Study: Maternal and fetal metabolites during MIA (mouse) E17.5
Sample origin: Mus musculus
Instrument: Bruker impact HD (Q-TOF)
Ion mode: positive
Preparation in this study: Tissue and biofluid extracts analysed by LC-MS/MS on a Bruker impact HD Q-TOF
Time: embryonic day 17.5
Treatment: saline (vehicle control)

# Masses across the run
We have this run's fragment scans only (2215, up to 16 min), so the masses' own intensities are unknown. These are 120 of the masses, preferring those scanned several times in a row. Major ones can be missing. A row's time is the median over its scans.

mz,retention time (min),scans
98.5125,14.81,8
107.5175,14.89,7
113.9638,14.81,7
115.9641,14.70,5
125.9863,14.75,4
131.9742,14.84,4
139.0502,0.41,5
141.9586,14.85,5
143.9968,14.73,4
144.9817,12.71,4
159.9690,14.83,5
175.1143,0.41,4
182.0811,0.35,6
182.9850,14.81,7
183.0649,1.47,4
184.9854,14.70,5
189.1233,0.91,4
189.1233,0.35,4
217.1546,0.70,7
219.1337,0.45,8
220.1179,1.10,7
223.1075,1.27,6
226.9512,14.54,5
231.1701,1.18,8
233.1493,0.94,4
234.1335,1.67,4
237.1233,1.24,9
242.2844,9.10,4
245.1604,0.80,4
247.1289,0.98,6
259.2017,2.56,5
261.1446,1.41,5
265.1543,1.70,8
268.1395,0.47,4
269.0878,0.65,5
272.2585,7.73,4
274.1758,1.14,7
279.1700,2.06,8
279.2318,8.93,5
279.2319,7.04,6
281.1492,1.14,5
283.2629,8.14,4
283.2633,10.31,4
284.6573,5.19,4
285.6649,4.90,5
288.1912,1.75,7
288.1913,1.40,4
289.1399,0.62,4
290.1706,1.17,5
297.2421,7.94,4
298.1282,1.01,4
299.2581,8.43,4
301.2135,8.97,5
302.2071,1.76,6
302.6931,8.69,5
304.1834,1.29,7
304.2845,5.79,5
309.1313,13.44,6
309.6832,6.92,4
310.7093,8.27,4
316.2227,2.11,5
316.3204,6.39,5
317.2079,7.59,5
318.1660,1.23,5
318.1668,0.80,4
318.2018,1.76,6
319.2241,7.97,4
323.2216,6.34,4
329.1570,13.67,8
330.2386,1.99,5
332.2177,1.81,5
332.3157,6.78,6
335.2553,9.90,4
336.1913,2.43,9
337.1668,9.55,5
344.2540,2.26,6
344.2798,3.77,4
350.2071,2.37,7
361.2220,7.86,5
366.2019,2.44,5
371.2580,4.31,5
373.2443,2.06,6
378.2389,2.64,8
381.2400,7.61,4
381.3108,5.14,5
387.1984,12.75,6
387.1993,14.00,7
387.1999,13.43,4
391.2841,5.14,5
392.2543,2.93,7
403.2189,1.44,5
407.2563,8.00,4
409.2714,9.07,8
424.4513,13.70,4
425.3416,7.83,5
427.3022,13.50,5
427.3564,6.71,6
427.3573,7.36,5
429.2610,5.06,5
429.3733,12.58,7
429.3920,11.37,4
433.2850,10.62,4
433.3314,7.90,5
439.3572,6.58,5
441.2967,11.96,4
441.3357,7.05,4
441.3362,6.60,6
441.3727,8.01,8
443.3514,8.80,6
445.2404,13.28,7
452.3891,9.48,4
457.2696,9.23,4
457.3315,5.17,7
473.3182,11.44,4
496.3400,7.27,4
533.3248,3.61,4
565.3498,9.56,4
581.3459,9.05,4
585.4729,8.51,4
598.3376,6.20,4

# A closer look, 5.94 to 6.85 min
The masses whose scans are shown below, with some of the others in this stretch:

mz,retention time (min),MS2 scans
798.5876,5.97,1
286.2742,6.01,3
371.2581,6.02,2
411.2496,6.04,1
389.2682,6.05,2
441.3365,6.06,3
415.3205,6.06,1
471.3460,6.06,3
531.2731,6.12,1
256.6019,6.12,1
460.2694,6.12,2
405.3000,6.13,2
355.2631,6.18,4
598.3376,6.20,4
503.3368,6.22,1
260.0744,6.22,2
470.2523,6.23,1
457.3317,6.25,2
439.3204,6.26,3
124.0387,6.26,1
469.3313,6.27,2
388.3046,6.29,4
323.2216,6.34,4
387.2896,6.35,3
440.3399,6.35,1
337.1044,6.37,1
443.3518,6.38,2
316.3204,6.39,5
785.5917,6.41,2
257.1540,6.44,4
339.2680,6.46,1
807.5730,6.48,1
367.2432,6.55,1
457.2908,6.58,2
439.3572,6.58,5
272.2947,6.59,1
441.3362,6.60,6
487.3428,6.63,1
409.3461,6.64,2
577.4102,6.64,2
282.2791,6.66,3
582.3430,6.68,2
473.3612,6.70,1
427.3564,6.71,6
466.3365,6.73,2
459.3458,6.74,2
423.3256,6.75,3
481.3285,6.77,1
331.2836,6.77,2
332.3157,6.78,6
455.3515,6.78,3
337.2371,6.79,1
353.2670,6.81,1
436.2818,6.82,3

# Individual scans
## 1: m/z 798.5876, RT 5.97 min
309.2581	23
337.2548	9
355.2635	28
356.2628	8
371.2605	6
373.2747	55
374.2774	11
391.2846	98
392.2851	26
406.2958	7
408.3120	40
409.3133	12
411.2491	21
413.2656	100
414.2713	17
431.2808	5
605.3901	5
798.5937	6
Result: Composition C48H80NO8+; not identified further. This ion alone may not settle the call. (p = 0.98).
Peaks:
798.5937 = C48H80NO8+ (precursor)
408.3120 = C24H42NO4+
406.2958 = C24H40NO4+
391.2846 = C24H39O4+
373.2747 = C24H37O3+
355.2635 = C24H35O2+
309.2581 = C23H33+

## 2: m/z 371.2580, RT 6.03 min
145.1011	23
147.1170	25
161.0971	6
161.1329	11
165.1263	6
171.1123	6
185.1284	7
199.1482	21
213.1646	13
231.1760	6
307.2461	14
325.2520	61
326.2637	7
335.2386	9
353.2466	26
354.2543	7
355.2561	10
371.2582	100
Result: Composition C24H35O3+; not identified further. (p = 1.00). Class: Steroids and steroid derivatives.
Peaks:
371.2582 = C24H35O3+ (precursor)
354.2543 = C24H34O2+•
353.2466 = C24H33O2+
325.2520 = C23H33O+
213.1646 = C16H21+
199.1482 = C15H19+
165.1263 = C11H17O+
161.1329 = C12H17+
147.1170 = C11H15+
145.1011 = C11H13+
Candidates for C24H34O3 [M+H]+, with the chance of each:
CC(CCC(=O)O)C1CCC2C3C=CC4C=CCCC4(C)C3CC(=O)C12C (in silico): 10%
3-Oxo-5beta-chola-8(14),11-dien-24-oic Acid, CC(CCC(=O)O)C1CCC2=C3CCC4CC(=O)CCC4(C)C3C=CC21C: 4%
not listed: 86%

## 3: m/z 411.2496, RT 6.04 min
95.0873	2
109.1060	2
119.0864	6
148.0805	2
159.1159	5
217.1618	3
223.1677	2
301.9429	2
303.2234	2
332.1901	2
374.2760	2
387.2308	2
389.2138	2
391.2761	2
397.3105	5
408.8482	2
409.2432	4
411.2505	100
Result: Ion formula probably C24H36NaO4+.

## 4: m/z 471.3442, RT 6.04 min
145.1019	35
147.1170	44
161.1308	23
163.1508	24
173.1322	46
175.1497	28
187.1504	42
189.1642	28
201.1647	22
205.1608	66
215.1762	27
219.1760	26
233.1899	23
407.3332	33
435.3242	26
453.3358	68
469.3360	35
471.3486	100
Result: Precursor loses 2 H2O to 435.3242. Low-mass fragments fit 173.1322 C13H17+, 147.1170 C11H15+.

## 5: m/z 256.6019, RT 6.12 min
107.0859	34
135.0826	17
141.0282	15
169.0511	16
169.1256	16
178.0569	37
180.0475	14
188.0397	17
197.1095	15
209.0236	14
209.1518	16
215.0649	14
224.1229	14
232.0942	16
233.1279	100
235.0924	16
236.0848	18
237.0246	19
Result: Unknown.

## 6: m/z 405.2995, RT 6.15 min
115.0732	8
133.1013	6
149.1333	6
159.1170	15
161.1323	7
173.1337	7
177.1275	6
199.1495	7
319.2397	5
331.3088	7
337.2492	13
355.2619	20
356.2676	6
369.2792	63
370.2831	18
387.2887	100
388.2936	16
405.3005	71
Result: Ion C25H41O4+, likely [M+H]+ of C25H40O4; structure open. (p = 0.95).
Peaks:
405.3005 = C25H41O4+ (precursor)
387.2887 = C25H39O3+
369.2792 = C25H37O2+
355.2619 = C24H35O2+
177.1275 = C12H17O+
161.1323 = C12H17+
159.1170 = C12H15+
149.1333 = C11H17+
133.1013 = C10H13+

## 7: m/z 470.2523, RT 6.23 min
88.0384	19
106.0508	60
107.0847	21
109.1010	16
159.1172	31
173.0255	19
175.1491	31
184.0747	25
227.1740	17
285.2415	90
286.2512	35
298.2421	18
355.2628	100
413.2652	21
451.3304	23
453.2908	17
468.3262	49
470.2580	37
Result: Ion formula probably C20H41NO9P+. A better scan would help confirm this.

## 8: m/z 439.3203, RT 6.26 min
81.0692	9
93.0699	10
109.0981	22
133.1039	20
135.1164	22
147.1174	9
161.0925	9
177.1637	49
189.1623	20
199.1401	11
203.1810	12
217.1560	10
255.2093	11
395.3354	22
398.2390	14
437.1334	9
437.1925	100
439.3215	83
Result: Ion formula probably C29H43O3+.

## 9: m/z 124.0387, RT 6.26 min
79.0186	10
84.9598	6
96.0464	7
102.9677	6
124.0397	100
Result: Ion formula probably C6H6NO2+. A better scan would help confirm this.

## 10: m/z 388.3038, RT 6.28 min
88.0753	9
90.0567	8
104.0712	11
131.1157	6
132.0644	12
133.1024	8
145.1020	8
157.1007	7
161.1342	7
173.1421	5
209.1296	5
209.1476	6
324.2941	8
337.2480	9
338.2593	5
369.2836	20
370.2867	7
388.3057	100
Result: Ion formula probably C21H42NO5+. A better scan would help confirm this.

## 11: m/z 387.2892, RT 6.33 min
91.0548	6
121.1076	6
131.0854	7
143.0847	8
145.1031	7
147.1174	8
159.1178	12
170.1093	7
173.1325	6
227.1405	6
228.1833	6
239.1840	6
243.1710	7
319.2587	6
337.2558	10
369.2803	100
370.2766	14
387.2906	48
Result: Composition C25H39O3+; not identified further.

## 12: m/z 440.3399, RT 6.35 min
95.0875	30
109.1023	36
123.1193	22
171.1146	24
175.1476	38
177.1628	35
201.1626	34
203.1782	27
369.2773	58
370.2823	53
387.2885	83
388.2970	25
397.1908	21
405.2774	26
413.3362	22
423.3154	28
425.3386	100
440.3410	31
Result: Not annotated.

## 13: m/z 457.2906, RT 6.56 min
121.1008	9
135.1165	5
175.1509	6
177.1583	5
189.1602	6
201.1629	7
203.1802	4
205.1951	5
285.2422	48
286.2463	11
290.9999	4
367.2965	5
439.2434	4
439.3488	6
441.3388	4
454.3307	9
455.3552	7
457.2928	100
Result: Low-mass fragments fit 135.1165 C10H15+, 121.1008 C9H13+. Formula candidates: C23H41N2O7+, score 0.14.

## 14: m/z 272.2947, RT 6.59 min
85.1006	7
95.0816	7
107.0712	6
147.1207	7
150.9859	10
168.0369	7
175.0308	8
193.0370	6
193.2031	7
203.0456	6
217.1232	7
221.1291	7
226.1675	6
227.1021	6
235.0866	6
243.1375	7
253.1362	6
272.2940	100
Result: Ion formula probably C17H38NO+.

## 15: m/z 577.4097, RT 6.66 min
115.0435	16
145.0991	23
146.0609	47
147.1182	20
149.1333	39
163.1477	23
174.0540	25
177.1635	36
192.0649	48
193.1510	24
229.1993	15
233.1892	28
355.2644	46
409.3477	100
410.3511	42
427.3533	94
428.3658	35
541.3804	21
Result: Composition C34H57O7+; not identified further. A better scan would help confirm this.

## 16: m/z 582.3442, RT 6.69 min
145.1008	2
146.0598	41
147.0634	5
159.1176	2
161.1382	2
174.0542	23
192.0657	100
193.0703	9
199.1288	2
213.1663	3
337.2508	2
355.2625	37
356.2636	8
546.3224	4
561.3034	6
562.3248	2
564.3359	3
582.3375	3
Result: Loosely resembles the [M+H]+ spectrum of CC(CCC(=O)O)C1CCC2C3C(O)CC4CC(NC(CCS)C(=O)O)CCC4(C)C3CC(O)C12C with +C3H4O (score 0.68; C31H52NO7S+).

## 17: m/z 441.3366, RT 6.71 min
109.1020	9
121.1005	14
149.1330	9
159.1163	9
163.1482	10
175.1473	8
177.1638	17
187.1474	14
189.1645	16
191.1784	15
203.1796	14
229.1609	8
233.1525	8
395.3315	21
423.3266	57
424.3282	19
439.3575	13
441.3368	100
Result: Ion C29H45O3+, likely [M+H]+ of C29H44O3; structure open. (p = 0.72).
Peaks:
441.3368 = C29H45O3+ (precursor)
423.3266 = C29H43O2+
395.3315 = C28H43O+
233.1525 = C15H21O2+
203.1796 = C15H23+
191.1784 = C14H23+
189.1645 = C14H21+
187.1474 = C14H19+
177.1638 = C13H21+
175.1473 = C13H19+
163.1482 = C12H19+
159.1163 = C12H15+
149.1330 = C11H17+
121.1005 = C9H13+
109.1020 = C8H13+
Candidates for C29H44O3 [M+H]+, with the chance of each:
1-Norbetulonic acid, C=C(C)C1CCC2(C(=O)O)CCC3(C)C(CCC4C5(C)CC(=O)C(C)(C)C5CCC43C)C12: 8%
Akebonic Acid, C=C1CCC2(C(=O)O)CCC3(C)C(=CCC4C5(C)CCC(O)C(C)(C)C5CCC43C)C2C1: 4%
not listed: 88%

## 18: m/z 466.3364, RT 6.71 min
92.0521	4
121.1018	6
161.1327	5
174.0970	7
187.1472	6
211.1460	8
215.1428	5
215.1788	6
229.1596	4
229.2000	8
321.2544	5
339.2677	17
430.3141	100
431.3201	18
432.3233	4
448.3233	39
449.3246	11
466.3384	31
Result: Tentatively CSCCNC(=O)CCC(C)C1CCC2C3CCC4CC(O)CCC4(C)C3CC(O)C12C or a related isomer (C27H47NO3S, [M+H]+). (p = 0.52). Class: Steroids and steroid derivatives.
Peaks:
466.3384 = C27H48NO3S+ (precursor)
448.3233 = C27H46NO2S+
430.3141 = C27H44NOS+
339.2677 = C24H35O+
215.1788 = C16H23+
215.1428 = C15H19O+
187.1472 = C14H19+
161.1327 = C12H17+
121.1018 = C9H13+
92.0521 = C3H10NS+
Candidates for C27H47NO3S [M+H]+, with the chance of each:
CSCCNC(=O)CCC(C)C1CCC2C3CCC4CC(O)CCC4(C)C3CC(O)C12C: 41%
CSCCNC(=O)CCC(C)C1CCC2C3C(O)CC4CC(O)CCC4(C)C3CCC12C: 21%
not listed: 38%

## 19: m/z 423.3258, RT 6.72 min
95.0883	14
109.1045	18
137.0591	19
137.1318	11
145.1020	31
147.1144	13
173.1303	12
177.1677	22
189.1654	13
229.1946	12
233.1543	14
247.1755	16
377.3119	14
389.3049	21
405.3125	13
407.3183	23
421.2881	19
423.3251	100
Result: Composition C29H43O2+; not identified further. A better scan would help confirm this.

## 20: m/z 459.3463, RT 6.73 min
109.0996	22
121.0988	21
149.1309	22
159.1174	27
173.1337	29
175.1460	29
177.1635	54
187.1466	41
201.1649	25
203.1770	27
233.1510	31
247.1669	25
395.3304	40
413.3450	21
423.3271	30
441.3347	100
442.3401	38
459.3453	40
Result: Composition C29H47O4+; not identified further. This ion alone may not settle the call.

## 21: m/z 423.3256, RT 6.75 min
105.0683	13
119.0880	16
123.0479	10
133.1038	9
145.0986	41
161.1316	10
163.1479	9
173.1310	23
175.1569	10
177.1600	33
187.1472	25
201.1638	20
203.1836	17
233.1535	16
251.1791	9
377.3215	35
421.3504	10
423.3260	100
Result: Composition C29H43O2+; not identified further.

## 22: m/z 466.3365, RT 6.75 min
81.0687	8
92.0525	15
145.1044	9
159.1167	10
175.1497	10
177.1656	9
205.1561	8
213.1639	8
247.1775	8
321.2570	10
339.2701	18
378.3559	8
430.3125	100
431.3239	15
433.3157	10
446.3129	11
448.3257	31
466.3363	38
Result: Tentatively CSCCNC(=O)CCC(C)C1CCC2C3CCC4CC(O)CCC4(C)C3CC(O)C12C or a related isomer (C27H47NO3S, [M+H]+). (p = 0.51). Class: Steroids and steroid derivatives. A better scan would help confirm this.
Peaks:
466.3363 = C27H48NO3S+ (precursor)
448.3257 = C27H46NO2S+
430.3125 = C27H44NOS+
339.2701 = C21H39OS+
321.2570 = C24H33+
213.1639 = C16H21+
159.1167 = C12H15+
145.1044 = C8H17S+
92.0525 = C3H10NS+
Candidates for C27H47NO3S [M+H]+, with the chance of each:
CSCCNC(=O)CCC(C)C1CCC2C3CCC4CC(O)CCC4(C)C3CC(O)C12C: 37%
CSCCNC(=O)CCC(C)C1CCC2C3C(O)CC4CC(O)CCC4(C)C3CCC12C: 19%
not listed: 44%

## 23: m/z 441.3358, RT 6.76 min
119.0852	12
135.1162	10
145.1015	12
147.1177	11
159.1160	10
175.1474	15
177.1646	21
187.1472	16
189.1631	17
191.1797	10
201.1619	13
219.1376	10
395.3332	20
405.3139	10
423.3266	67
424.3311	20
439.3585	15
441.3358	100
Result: Ion C29H45O3+, likely [M+H]+ of C29H44O3; structure open. (p = 0.84).
Peaks:
441.3358 = C29H45O3+ (precursor)
423.3266 = C29H43O2+
405.3139 = C29H41O+
219.1376 = C14H19O2+
191.1797 = C14H23+
189.1631 = C14H21+
187.1472 = C14H19+
177.1646 = C13H21+
175.1474 = C13H19+
159.1160 = C12H15+
147.1177 = C11H15+
145.1015 = C11H13+
135.1162 = C10H15+
119.0852 = C9H11+
Candidates for C29H44O3 [M+H]+, with the chance of each:
Akebonic Acid, C=C1CCC2(C(=O)O)CCC3(C)C(=CCC4C5(C)CCC(O)C(C)(C)C5CCC43C)C2C1: 8%
1-Norbetulonic acid, C=C(C)C1CCC2(C(=O)O)CCC3(C)C(CCC4C5(C)CC(=O)C(C)(C)C5CCC43C)C12: 7%
not listed: 85%

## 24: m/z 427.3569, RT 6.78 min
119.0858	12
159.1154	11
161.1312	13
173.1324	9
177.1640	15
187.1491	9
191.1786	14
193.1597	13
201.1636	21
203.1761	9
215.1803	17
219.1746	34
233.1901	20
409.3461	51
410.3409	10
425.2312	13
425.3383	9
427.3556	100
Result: Ion C29H47O2+, likely [M+H]+ of C29H46O2; structure open. (p = 0.71).
Peaks:
427.3556 = C29H47O2+ (precursor)
409.3461 = C29H45O+
233.1901 = C16H25O+
219.1746 = C15H23O+
201.1636 = C15H21+
191.1786 = C14H23+
177.1640 = C13H21+
173.1324 = C13H17+
119.0858 = C9H11+

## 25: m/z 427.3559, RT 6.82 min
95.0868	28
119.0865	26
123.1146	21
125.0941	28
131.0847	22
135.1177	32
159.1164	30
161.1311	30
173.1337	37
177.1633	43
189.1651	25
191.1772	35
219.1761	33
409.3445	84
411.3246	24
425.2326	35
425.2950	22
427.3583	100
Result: Composition C29H47O2+; not identified further.

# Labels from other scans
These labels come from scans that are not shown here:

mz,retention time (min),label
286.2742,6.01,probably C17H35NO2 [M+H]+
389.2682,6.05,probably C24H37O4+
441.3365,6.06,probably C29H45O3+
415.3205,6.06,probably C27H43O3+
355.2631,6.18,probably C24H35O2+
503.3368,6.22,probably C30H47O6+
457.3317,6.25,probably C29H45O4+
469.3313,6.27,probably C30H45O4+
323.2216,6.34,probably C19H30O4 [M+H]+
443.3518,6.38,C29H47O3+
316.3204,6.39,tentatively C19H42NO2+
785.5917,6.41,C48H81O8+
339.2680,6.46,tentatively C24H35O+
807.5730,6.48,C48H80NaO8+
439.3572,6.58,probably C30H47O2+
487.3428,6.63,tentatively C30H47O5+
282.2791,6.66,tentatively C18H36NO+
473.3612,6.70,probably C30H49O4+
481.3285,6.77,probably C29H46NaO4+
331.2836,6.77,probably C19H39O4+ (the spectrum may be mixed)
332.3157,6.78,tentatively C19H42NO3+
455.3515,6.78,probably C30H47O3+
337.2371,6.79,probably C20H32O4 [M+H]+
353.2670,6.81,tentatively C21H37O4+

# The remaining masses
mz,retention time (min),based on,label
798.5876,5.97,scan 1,probably C48H80NO8+
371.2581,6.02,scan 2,C24H35O3+
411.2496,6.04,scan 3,tentatively C24H36NaO4+
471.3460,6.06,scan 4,unknown
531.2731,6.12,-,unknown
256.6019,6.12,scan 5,unknown
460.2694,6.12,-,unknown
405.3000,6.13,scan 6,probably C25H40O4 [M+H]+
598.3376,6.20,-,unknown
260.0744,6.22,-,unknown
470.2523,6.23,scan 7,tentatively C20H41NO9P+
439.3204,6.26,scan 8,tentatively C29H43O3+
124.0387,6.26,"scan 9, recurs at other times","tentatively C6H6NO2+ (perhaps background, or a peak's tail)"
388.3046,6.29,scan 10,tentatively C21H42NO5+
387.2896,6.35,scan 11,probably C25H39O3+
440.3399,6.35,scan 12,unknown
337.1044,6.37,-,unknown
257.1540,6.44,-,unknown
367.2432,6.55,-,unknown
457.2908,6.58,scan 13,unknown
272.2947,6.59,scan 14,tentatively C17H38NO+
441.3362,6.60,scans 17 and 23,probably C29H44O3 [M+H]+
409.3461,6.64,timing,probably [M+H-H2O]+ of the molecule that gives 427.3564 (C29H46O2)
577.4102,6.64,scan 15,probably C34H57O7+
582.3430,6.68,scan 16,unknown
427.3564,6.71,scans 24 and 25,probably C29H46O2 [M+H]+
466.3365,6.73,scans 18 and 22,"tentatively CSCCNC(=O)CCC(C)C1CCC2C3CCC4CC(O)CCC4(C)C3CC(O)C12C or an isomer, C27H47NO3S [M+H]+"
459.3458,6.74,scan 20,probably C29H47O4+
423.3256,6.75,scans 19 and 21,probably C29H43O2+
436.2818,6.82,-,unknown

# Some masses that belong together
- At 6.71 min, 2 masses probably come from one molecule, C29H46O2: 427.3564 [M+H]+ and 409.3461 [M+H-H2O]+.